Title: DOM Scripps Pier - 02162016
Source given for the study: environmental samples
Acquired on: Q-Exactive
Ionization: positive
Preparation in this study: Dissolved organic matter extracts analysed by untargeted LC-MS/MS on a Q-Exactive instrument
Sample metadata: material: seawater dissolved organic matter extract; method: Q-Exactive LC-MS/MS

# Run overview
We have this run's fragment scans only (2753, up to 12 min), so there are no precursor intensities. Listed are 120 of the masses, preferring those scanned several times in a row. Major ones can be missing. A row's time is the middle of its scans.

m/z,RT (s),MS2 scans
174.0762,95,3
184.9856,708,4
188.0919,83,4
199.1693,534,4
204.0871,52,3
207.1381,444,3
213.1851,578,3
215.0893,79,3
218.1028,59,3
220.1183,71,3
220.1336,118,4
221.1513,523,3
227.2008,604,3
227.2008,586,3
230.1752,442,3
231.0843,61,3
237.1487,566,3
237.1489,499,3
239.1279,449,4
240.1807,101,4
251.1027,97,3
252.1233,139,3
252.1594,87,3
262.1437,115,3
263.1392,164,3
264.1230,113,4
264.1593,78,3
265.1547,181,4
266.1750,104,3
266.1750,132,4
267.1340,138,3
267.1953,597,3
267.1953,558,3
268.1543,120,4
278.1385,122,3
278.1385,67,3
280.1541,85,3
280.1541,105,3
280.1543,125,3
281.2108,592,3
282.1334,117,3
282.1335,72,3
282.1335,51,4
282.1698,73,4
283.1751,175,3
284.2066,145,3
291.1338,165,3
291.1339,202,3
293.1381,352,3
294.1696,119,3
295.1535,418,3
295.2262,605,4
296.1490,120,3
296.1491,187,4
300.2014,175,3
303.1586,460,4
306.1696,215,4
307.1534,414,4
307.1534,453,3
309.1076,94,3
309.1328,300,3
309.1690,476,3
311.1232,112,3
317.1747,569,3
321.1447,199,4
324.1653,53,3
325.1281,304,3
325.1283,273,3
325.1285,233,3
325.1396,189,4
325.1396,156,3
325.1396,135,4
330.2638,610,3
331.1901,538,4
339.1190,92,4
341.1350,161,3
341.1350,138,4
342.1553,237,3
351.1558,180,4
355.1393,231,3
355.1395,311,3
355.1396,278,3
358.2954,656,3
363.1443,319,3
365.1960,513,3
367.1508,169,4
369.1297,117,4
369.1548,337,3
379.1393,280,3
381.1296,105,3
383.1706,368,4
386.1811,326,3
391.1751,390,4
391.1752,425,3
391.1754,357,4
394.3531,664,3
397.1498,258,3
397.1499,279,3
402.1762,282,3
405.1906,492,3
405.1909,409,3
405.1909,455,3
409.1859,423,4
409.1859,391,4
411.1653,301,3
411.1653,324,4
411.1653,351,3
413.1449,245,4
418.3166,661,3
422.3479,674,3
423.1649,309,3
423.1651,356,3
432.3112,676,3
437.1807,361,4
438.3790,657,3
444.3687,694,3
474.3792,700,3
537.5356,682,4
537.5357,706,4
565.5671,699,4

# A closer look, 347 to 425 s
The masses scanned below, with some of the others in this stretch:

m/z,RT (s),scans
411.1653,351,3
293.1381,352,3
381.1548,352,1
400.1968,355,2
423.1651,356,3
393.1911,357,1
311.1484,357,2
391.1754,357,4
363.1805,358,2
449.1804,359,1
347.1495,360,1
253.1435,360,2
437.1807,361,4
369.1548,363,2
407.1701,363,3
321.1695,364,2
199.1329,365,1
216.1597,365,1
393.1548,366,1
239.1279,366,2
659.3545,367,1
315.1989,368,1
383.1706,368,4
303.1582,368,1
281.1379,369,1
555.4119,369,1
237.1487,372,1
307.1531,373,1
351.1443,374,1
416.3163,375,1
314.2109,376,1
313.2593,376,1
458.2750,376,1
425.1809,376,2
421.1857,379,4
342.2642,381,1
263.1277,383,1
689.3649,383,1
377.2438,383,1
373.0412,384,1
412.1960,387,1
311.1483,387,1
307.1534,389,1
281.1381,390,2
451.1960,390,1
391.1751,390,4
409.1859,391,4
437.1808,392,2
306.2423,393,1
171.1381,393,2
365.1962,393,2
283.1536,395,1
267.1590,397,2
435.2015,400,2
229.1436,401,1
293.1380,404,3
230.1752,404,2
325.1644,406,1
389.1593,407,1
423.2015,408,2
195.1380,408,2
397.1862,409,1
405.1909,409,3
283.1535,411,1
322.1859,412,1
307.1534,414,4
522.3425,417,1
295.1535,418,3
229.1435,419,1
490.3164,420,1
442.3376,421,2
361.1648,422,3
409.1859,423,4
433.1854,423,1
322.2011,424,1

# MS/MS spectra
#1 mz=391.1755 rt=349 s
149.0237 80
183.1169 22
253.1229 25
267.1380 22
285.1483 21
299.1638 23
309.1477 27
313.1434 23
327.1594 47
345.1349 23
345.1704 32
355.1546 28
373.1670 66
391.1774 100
Ion C21H27O7+, likely [M+H]+ of C21H26O7; structure open.
Peaks: 149.0237 C8H5O3+ | 183.1169 C14H15+ | 253.1229 C17H17O2+ loss of C4H10O5 | 267.1380 C18H19O2+ loss of C3H8O5 | 285.1483 C18H21O3+ loss of C3H6O4 | 299.1638 C19H23O3+ loss of C2H4O4 | 309.1477 C20H21O3+ | 313.1434 C19H21O4+ loss of C2H6O3 | 327.1594 C20H23O4+ loss of CH2O2 + H2O | 345.1349 C19H21O6+ loss of C2H6O | 345.1704 C20H25O5+ loss of CH2O2 | 355.1546 C21H23O5+ loss of 2 H2O | 391.1774 precursor

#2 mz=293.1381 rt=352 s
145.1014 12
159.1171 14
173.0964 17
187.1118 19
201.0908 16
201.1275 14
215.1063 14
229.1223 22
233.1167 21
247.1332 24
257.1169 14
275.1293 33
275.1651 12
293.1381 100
Composition C16H21O5+; not identified further.
Peaks: 145.1014 C11H13+ loss of C5H8O5 | 159.1171 C12H15+ loss of C4H6O5 | 173.0964 C12H13O+ loss of C4H8O4 | 187.1118 C13H15O+ loss of C3H6O4 | 201.0908 C13H13O2+ loss of C3H8O3 | 201.1275 C14H17O+ loss of C2H4O4 | 215.1063 C14H15O2+ loss of C2H6O3 | 229.1223 C15H17O2+ loss of CH2O2 + H2O | 233.1167 C14H17O3+ loss of C2H4O2 | 247.1332 C15H19O3+ loss of CH2O2 | 257.1169 C16H17O3+ loss of 2 H2O | 293.1381 precursor

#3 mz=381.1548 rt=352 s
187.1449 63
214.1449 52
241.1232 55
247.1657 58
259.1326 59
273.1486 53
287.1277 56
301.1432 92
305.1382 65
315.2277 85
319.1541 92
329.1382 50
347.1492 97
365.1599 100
Ion C19H25O8+, likely [M+H]+ of C19H24O8; structure open.
Peaks: 241.1232 C16H17O2+ loss of C3H8O6 | 259.1326 C16H19O3+ loss of C3H6O5 | 273.1486 C17H21O3+ loss of C2H4O5 | 287.1277 C17H19O4+ loss of C2H6O4 | 301.1432 C18H21O4+ loss of CH4O4 | 305.1382 C17H21O5+ loss of C2H4O3 | 319.1541 C18H23O5+ loss of CH2O3

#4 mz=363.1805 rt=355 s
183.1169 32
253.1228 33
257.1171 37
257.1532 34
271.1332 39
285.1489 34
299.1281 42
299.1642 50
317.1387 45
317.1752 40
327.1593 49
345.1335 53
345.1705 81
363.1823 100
Ion C20H27O6+, likely [M+H]+ of C20H26O6; structure open.
Peaks: 183.1169 C14H15+ loss of C6H12O6 | 253.1228 C17H17O2+ | 257.1171 C16H17O3+ loss of C4H10O3 | 257.1532 C17H21O2+ loss of C3H6O4 | 271.1332 C17H19O3+ loss of C3H8O3 | 285.1489 C18H21O3+ loss of C2H6O3 | 299.1281 C18H19O4+ | 299.1642 C19H23O3+ loss of CH2O2 + H2O | 317.1387 C18H21O5+ loss of C2H6O | 317.1752 C19H25O4+ loss of CH2O2 | 327.1593 C20H23O4+ loss of 2 H2O | 345.1705 C20H25O5+ loss of H2O | 363.1823 precursor

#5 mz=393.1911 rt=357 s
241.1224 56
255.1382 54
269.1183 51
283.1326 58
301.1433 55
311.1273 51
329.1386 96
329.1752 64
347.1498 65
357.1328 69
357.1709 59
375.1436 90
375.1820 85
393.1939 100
Ion C21H29O7+, likely [M+H]+ of C21H28O7; structure open.
Peaks: 241.1224 C16H17O2+ loss of C5H12O5 | 255.1382 C17H19O2+ loss of C4H10O5 | 283.1326 C18H19O3+ | 301.1433 C18H21O4+ loss of C3H8O3 | 311.1273 C19H19O4+ | 329.1386 C19H21O5+ | 329.1752 C20H25O4+ loss of CH2O2 + H2O | 347.1498 C19H23O6+ loss of C2H6O | 357.1709 C21H25O5+ loss of 2 H2O | 375.1820 C21H27O6+ loss of H2O | 393.1939 precursor

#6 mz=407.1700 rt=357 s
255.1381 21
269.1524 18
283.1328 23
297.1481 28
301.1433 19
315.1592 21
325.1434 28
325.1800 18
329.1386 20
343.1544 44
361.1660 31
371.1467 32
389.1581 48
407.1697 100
Ion C21H27O8+, likely [M+H]+ of C21H26O8; structure open.
Peaks: 255.1381 C17H19O2+ loss of C4H8O6 | 283.1328 C18H19O3+ loss of C3H8O5 | 297.1481 C19H21O3+ loss of C2H6O5 | 301.1433 C18H21O4+ loss of C3H6O4 | 315.1592 C19H23O4+ loss of C2H4O4 | 325.1434 C20H21O4+ | 329.1386 C19H21O5+ loss of C2H6O3 | 343.1544 C20H23O5+ loss of CH2O2 + H2O | 361.1660 C20H25O6+ loss of CH2O2 | 407.1697 precursor

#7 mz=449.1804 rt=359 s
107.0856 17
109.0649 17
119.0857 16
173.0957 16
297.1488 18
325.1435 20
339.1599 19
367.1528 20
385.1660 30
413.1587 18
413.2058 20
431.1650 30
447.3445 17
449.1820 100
Best ion formula, uncertain: C23H29O9+.
Peaks: 107.0856 C8H11+ | 109.0649 C7H9O+ | 119.0857 C9H11+ | 173.0957 C12H13O+ | 297.1488 C19H21O3+ loss of C4H8O6 | 325.1435 C20H21O4+ loss of C3H8O5 | 339.1599 C21H23O4+ loss of C2H6O5 | 385.1660 C22H25O6+ loss of CH2O2 + H2O | 413.1587 C23H25O7+ loss of 2 H2O | 449.1820 precursor

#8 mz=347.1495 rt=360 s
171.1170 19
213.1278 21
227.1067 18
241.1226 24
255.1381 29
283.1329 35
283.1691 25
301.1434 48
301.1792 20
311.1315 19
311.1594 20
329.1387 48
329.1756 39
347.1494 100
Ion C19H23O6+, likely [M+H]+ of C19H22O6; structure open.
Candidates for C19H22O6 [M+H]+, with the chance of each: Gibberellic acid, C=C1CC23CC1(O)CCC2C12C=CC(O)C(C)(C(=O)O1)C2C3C(=O)O: 17% | Ponalactone A, CC(C)C1OC(=O)C=C2C1=CC1OC(=O)C3(C)C(O)C4OC4C2(C)C13: 6% | something else: 77%
Peaks: 171.1170 C13H15+ loss of C6H8O6 | 213.1278 C15H17O+ loss of C4H6O5 | 227.1067 C15H15O2+ loss of C4H8O4 | 241.1226 C16H17O2+ loss of C3H6O4 | 255.1381 C17H19O2+ loss of C2H4O4 | 283.1329 C18H19O3+ loss of CH2O2 + H2O | 301.1434 C18H21O4+ loss of CH2O2 | 329.1387 C19H21O5+ loss of H2O | 347.1494 precursor

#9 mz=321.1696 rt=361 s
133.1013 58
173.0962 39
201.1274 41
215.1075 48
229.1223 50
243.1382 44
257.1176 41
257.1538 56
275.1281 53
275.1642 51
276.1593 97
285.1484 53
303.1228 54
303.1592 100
Losses from the precursor: H2O to 303.1592, 2 H2O to 285.1484, C2H6O to 275.1281, CH2O2 + H2O to 257.1538. Fragments with one fitting formula: 133.1013 C10H13+.

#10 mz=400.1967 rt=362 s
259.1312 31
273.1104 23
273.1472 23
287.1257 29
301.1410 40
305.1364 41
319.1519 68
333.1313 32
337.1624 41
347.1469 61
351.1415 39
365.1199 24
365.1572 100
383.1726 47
Composition C19H30NO8+; not identified further. A better scan would help confirm this.

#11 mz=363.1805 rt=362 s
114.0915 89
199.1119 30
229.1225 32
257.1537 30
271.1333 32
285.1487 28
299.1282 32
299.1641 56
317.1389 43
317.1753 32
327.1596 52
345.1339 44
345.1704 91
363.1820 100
Ion C20H27O6+, likely [M+H]+ of C20H26O6; structure open.
Peaks: 199.1119 C14H15O+ loss of C6H12O5 | 229.1225 C15H17O2+ loss of C5H10O4 | 257.1537 C17H21O2+ loss of C3H6O4 | 271.1333 C17H19O3+ loss of C3H8O3 | 285.1487 C18H21O3+ loss of C2H6O3 | 299.1282 C18H19O4+ | 299.1641 C19H23O3+ loss of CH2O2 + H2O | 317.1389 C18H21O5+ loss of C2H6O | 317.1753 C19H25O4+ loss of CH2O2 | 327.1596 C20H23O4+ loss of 2 H2O | 345.1704 C20H25O5+ loss of H2O | 363.1820 precursor

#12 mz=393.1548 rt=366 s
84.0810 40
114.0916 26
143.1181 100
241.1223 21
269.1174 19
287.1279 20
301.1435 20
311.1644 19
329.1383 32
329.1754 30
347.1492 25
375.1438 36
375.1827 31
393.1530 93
Losses from the precursor: H2O to 375.1438, CH2O2 to 347.1492, CH2O2 + H2O to 329.1383. Fragments with one fitting formula: 143.1181 C7H15N2O+, 114.0916 C6H12NO+, 84.0810 C5H10N+. Commonly read as 84.0810 (lysine or pipecolate immonium), though other structures fit.

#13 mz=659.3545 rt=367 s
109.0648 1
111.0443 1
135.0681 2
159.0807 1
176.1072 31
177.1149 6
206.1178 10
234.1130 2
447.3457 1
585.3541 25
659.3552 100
Losses from the precursor: C2H2O3 to 585.3541. Formula candidates: C35H51N2O10+, score 0.23.

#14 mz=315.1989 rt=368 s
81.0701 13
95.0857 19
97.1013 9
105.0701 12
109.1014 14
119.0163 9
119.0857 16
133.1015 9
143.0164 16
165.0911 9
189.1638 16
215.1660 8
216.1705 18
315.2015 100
Fragments with one fitting formula: 109.1014 C8H13+, 105.0701 C8H9+, 97.1013 C7H13+, 95.0857 C7H11+, 81.0701 C6H9+.

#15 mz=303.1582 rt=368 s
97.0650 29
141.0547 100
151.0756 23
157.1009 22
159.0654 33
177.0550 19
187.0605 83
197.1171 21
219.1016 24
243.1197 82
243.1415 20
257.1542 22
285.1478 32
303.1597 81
Best ion formula, uncertain: C18H23O4+.
Peaks: 97.0650 C6H9O+ | 141.0547 C7H9O3+ loss of C11H14O | 151.0756 C9H11O2+ loss of C9H12O2 | 157.1009 C12H13+ loss of C6H10O4 | 159.0654 C7H11O4+ loss of C11H12 | 177.0550 C10H9O3+ loss of C8H14O | 197.1171 C11H17O3+ loss of C7H6O | 219.1016 C13H15O3+ loss of C5H8O | 257.1542 C17H21O2+ loss of CH2O2 | 285.1478 C18H21O3+ loss of H2O | 303.1597 precursor

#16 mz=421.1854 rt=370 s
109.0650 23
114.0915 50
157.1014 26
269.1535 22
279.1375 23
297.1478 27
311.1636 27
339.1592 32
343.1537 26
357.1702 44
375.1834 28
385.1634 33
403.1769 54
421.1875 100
Ion C22H29O8+, likely [M+H]+ of C22H28O8; structure open.
Peaks: 109.0650 C7H9O+ | 157.1014 C12H13+ | 269.1535 C18H21O2+ loss of C4H8O6 | 279.1375 C19H19O2+ | 297.1478 C19H21O3+ loss of C3H8O5 | 311.1636 C20H23O3+ loss of C2H6O5 | 339.1592 C21H23O4+ | 343.1537 C20H23O5+ loss of C2H6O3 | 357.1702 C21H25O5+ loss of CH2O2 + H2O | 403.1769 C22H27O7+ loss of H2O | 421.1875 precursor

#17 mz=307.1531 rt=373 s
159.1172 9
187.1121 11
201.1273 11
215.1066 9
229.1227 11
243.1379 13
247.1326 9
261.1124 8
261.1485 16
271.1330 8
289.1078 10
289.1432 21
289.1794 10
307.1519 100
Losses from the precursor: H2O to 289.1432, CH2O2 to 261.1485, C2H4O2 to 247.1326, CH2O2 + H2O to 243.1379. Formula candidates: C17H23O5+, score 0.87. Assuming C17H23O5+: assigned ions: 289.1432 C17H21O4+, 271.1330 C17H19O3+, 261.1485 C16H21O3+, 261.1124 C15H17O4+, 247.1326 C15H19O3+, 243.1379 C16H19O2+, 229.1227 C15H17O2+, 215.1066 C14H15O2+, 201.1273 C14H17O+, 187.1121 C13H15O+, 159.1172 C12H15+. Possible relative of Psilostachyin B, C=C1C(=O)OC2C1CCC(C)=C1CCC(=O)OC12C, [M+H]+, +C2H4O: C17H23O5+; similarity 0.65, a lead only.

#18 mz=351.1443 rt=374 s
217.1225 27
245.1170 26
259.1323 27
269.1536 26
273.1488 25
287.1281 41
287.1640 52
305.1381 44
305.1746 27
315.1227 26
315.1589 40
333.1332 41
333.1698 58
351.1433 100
Ion C18H23O7+, likely [M+H]+ of C18H22O7; structure open.
Peaks: 217.1225 C14H17O2+ loss of C4H6O5 | 245.1170 C15H17O3+ loss of C3H6O4 | 259.1323 C16H19O3+ loss of C2H4O4 | 273.1488 C17H21O3+ loss of CH2O4 | 287.1281 C17H19O4+ loss of CH2O2 + H2O | 305.1381 C17H21O5+ loss of CH2O2 | 315.1227 C18H19O5+ loss of 2 H2O | 333.1332 C18H21O6+ loss of H2O | 351.1433 precursor

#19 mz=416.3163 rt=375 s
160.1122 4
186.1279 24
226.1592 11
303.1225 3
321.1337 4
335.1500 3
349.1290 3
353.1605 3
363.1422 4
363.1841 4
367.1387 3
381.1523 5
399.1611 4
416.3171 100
Best ion formula, uncertain: C26H42NO3+. A better scan would help confirm this.
Peaks: 160.1122 C11H14N+ | 186.1279 C13H16N+ | 226.1592 C16H20N+ loss of C10H22O3 | 416.3171 precursor

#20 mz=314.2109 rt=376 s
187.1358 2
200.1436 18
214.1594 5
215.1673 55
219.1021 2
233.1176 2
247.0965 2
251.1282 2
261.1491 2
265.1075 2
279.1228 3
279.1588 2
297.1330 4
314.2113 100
Ion C20H28NO2+, likely [M+H]+ of C20H27NO2; structure open.
Peaks: 200.1436 C14H18N+ loss of C6H10O2 | 214.1594 C15H20N+ loss of C5H8O2 | 215.1673 C15H21N+• | 314.2113 precursor

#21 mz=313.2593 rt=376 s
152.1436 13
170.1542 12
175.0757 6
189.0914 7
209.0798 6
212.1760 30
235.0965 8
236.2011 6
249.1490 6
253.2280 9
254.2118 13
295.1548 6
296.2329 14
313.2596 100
Losses from the precursor: NH3 to 296.2329. Formula candidates: C16H33N4O2+, score 0.79. If right, neutral C16H32N4O2, [M+H]+. Assuming C16H33N4O2+: assigned ions: 296.2329 C16H30N3O2+, 254.2118 C15H28NO2+, 253.2280 C15H29N2O+, 236.2011 C15H26NO+, 212.1760 C11H22N3O+, 170.1542 C10H20NO+, 152.1436 C10H18N+.

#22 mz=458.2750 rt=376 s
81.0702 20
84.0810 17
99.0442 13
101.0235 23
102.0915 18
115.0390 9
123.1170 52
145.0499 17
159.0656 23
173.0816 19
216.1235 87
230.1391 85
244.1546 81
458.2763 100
Tentatively CCCOC(=O)CCC(=O)OC1CC(C)(C)N(CCOC(=O)CCC(=O)OC)C(C)(C)C1 (C23H39NO8, [M+H]+).
Candidates for C23H39NO8 [M+H]+, with the chance of each: CCCOC(=O)CCC(=O)OC1CC(C)(C)N(CCOC(=O)CCC(=O)OC)C(C)(C)C1: 59% | something else: 41%
Peaks: 81.0702 C6H9+ | 84.0810 C5H10N+ | 99.0442 C5H7O2+ | 101.0235 C4H5O3+ | 102.0915 C5H12NO+ | 115.0390 C5H7O3+ | 123.1170 C9H15+ | 145.0499 C6H9O4+ | 159.0656 C7H11O4+ | 173.0816 C8H13O4+ | 216.1235 C10H18NO4+ | 230.1391 C11H20NO4+ | 244.1546 C12H22NO4+ | 458.2763 precursor

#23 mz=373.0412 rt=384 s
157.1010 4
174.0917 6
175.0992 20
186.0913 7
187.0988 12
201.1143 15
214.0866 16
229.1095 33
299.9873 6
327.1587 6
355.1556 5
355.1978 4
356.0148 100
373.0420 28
Losses from the precursor: NH3 to 356.0148. Formula candidates: C16H13N4O3S2+, score 0.10.

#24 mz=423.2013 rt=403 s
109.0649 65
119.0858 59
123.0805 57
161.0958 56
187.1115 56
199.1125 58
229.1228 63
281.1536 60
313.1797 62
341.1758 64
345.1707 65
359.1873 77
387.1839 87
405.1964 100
Best ion formula, uncertain: C22H31O8+.
Peaks: 109.0649 C7H9O+ | 119.0858 C9H11+ | 123.0805 C8H11O+ | 161.0958 C11H13O+ | 187.1115 C13H15O+ | 199.1125 C14H15O+ | 229.1228 C15H17O2+ loss of C7H14O6 | 281.1536 C19H21O2+ | 313.1797 C20H25O3+ loss of C2H6O5 | 341.1758 C21H25O4+ | 345.1707 C20H25O5+ loss of C2H6O3 | 359.1873 C21H27O5+ loss of CH2O2 + H2O

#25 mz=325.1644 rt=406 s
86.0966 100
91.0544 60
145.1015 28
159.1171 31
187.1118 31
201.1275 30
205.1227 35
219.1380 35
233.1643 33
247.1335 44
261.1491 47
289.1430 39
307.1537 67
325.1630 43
Losses from the precursor: H2O to 307.1537, 2 H2O to 289.1430, CH2O2 + H2O to 261.1491, C6H12O6 to 145.1015. Fragments with one fitting formula: 159.1171 C12H15+, 145.1015 C11H13+, 91.0544 C7H7+, 86.0966 C5H12N+. Commonly read as 91.0544 (benzyl or tropylium), 86.0966 (leucine or isoleucine immonium), though other structures fit.

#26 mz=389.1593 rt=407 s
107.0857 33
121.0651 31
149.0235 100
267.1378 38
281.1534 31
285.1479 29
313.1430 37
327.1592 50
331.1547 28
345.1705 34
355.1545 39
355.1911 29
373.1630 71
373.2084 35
Best ion formula, uncertain: C21H25O7+.
Peaks: 107.0857 C8H11+ | 121.0651 C8H9O+ | 149.0235 C8H5O3+ | 267.1378 C18H19O2+ loss of C3H6O5 | 281.1534 C19H21O2+ loss of C2H4O5 | 285.1479 C18H21O3+ loss of C3H4O4 | 313.1430 C19H21O4+ loss of C2H4O3 | 327.1592 C20H23O4+ loss of CH2O3 | 331.1547 C19H23O5+ loss of C2H2O2 | 345.1705 C20H25O5+ loss of CO2

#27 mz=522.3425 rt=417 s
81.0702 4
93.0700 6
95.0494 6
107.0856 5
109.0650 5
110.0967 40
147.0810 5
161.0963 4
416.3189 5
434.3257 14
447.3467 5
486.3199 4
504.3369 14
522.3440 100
Ion C29H48NO7+, likely [M+H]+ of C29H47NO7; structure open.
Peaks: 81.0702 C6H9+ | 93.0700 C7H9+ | 95.0494 C6H7O+ | 107.0856 C8H11+ | 109.0650 C7H9O+ | 110.0967 C7H12N+ | 147.0810 C10H11O+ | 161.0963 C11H13O+ | 434.3257 C26H44NO4+ loss of C3H4O3 | 447.3467 C28H47O4+ loss of CHNO3 | 522.3440 precursor

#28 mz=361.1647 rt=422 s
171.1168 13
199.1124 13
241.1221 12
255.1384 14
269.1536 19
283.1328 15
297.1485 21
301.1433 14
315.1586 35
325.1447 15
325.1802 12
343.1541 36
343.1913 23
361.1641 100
Ion C20H25O6+, likely [M+H]+ of C20H24O6; structure open.
Peaks: 171.1168 C13H15+ loss of C7H10O6 | 199.1124 C14H15O+ loss of C6H10O5 | 241.1221 C16H17O2+ loss of C4H8O4 | 255.1384 C17H19O2+ loss of C3H6O4 | 269.1536 C18H21O2+ loss of C2H4O4 | 283.1328 C18H19O3+ loss of C2H6O3 | 297.1485 C19H21O3+ loss of CH2O2 + H2O | 301.1433 C18H21O4+ loss of C2H4O2 | 315.1586 C19H23O4+ loss of CH2O2 | 325.1447 C20H21O4+ loss of 2 H2O | 343.1541 C20H23O5+ loss of H2O | 361.1641 precursor

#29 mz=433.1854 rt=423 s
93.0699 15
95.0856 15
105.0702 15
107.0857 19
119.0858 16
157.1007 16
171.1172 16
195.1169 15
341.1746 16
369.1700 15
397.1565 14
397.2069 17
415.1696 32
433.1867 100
Ion C23H29O8+, likely [M+H]+ of C23H28O8; structure open.
Peaks: 93.0699 C7H9+ | 95.0856 C7H11+ | 105.0702 C8H9+ | 107.0857 C8H11+ | 119.0858 C9H11+ | 157.1007 C12H13+ | 171.1172 C13H15+ | 195.1169 C15H15+ | 341.1746 C21H25O4+ loss of C2H4O4 | 369.1700 C22H25O5+ loss of CH2O2 + H2O | 433.1867 precursor

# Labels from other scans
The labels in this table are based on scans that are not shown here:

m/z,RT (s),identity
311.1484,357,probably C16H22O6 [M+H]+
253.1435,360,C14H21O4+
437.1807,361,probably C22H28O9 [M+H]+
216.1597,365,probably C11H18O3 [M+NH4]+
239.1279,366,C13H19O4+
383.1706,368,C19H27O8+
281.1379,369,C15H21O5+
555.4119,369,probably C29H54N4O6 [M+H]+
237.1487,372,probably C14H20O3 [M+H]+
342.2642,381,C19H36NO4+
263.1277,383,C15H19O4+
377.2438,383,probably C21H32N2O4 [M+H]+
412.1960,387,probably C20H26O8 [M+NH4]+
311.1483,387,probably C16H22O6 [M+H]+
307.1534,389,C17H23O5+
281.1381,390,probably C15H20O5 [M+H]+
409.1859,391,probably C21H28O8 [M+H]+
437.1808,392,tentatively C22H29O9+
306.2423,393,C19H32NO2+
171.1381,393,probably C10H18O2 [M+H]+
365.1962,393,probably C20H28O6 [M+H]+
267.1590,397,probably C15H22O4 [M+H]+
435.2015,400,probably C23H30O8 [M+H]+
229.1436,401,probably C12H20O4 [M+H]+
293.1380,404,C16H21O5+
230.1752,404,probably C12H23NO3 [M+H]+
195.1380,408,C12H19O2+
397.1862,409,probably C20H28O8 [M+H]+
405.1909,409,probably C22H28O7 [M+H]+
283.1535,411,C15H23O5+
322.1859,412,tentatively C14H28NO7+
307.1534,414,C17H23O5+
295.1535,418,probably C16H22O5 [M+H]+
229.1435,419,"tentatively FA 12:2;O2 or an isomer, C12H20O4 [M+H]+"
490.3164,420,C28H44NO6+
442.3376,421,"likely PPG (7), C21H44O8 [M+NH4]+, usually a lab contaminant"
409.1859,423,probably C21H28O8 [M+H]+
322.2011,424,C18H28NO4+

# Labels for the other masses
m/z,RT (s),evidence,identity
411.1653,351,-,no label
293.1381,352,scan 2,C16H21O5+
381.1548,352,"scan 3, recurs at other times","probably C19H24O8 [M+H]+ (perhaps background, or a peak's tail)"
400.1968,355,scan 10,probably C19H30NO8+
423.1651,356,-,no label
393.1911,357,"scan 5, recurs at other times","probably C21H28O7 [M+H]+ (perhaps background, or a peak's tail)"
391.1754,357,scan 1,probably C21H26O7 [M+H]+
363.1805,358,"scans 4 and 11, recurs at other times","probably C20H26O6 [M+H]+ (perhaps background, or a peak's tail)"
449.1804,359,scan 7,tentatively C23H29O9+
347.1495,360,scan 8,probably C19H22O6 [M+H]+
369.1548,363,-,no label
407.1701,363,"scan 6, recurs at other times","probably C21H26O8 [M+H]+ (perhaps background, or a peak's tail)"
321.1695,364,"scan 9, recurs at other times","no label (perhaps background, or a peak's tail)"
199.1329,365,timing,probably [M+H]+ of the molecule that gives 216.1597 (C11H18O3)
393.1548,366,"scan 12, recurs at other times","no label (perhaps background, or a peak's tail)"
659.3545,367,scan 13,no label
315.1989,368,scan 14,no label
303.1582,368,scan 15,tentatively C18H23O4+
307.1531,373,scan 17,no label
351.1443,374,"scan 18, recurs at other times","probably C18H22O7 [M+H]+ (perhaps background, or a peak's tail)"
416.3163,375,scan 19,tentatively C26H42NO3+
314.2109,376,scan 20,probably C20H27NO2 [M+H]+
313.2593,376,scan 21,no label
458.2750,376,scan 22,"tentatively CCCOC(=O)CCC(=O)OC1CC(C)(C)N(CCOC(=O)CCC(=O)OC)C(C)(C)C1, C23H39NO8 [M+H]+, usually a lab contaminant"
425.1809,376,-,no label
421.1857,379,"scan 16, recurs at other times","probably C22H28O8 [M+H]+ (perhaps background, or a peak's tail)"
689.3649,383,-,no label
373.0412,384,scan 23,no label
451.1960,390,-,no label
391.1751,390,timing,probably [M+H-H2O]+ of the molecule that gives 409.1859 (C21H28O8)
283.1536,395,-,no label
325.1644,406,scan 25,no label
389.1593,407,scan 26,tentatively C21H25O7+
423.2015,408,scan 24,tentatively C22H31O8+
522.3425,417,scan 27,probably C29H47NO7 [M+H]+
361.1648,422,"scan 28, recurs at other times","probably C20H24O6 [M+H]+ (perhaps background, or a peak's tail)"
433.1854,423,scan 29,probably C23H28O8 [M+H]+

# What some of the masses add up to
- At 365 s, 2 masses probably come from one molecule, C11H18O3: 216.1597 [M+NH4]+ and 199.1329 [M+H]+.
- At 391 s, 2 masses probably come from one molecule, C21H28O8: 409.1859 [M+H]+ and 391.1751 [M+H-H2O]+.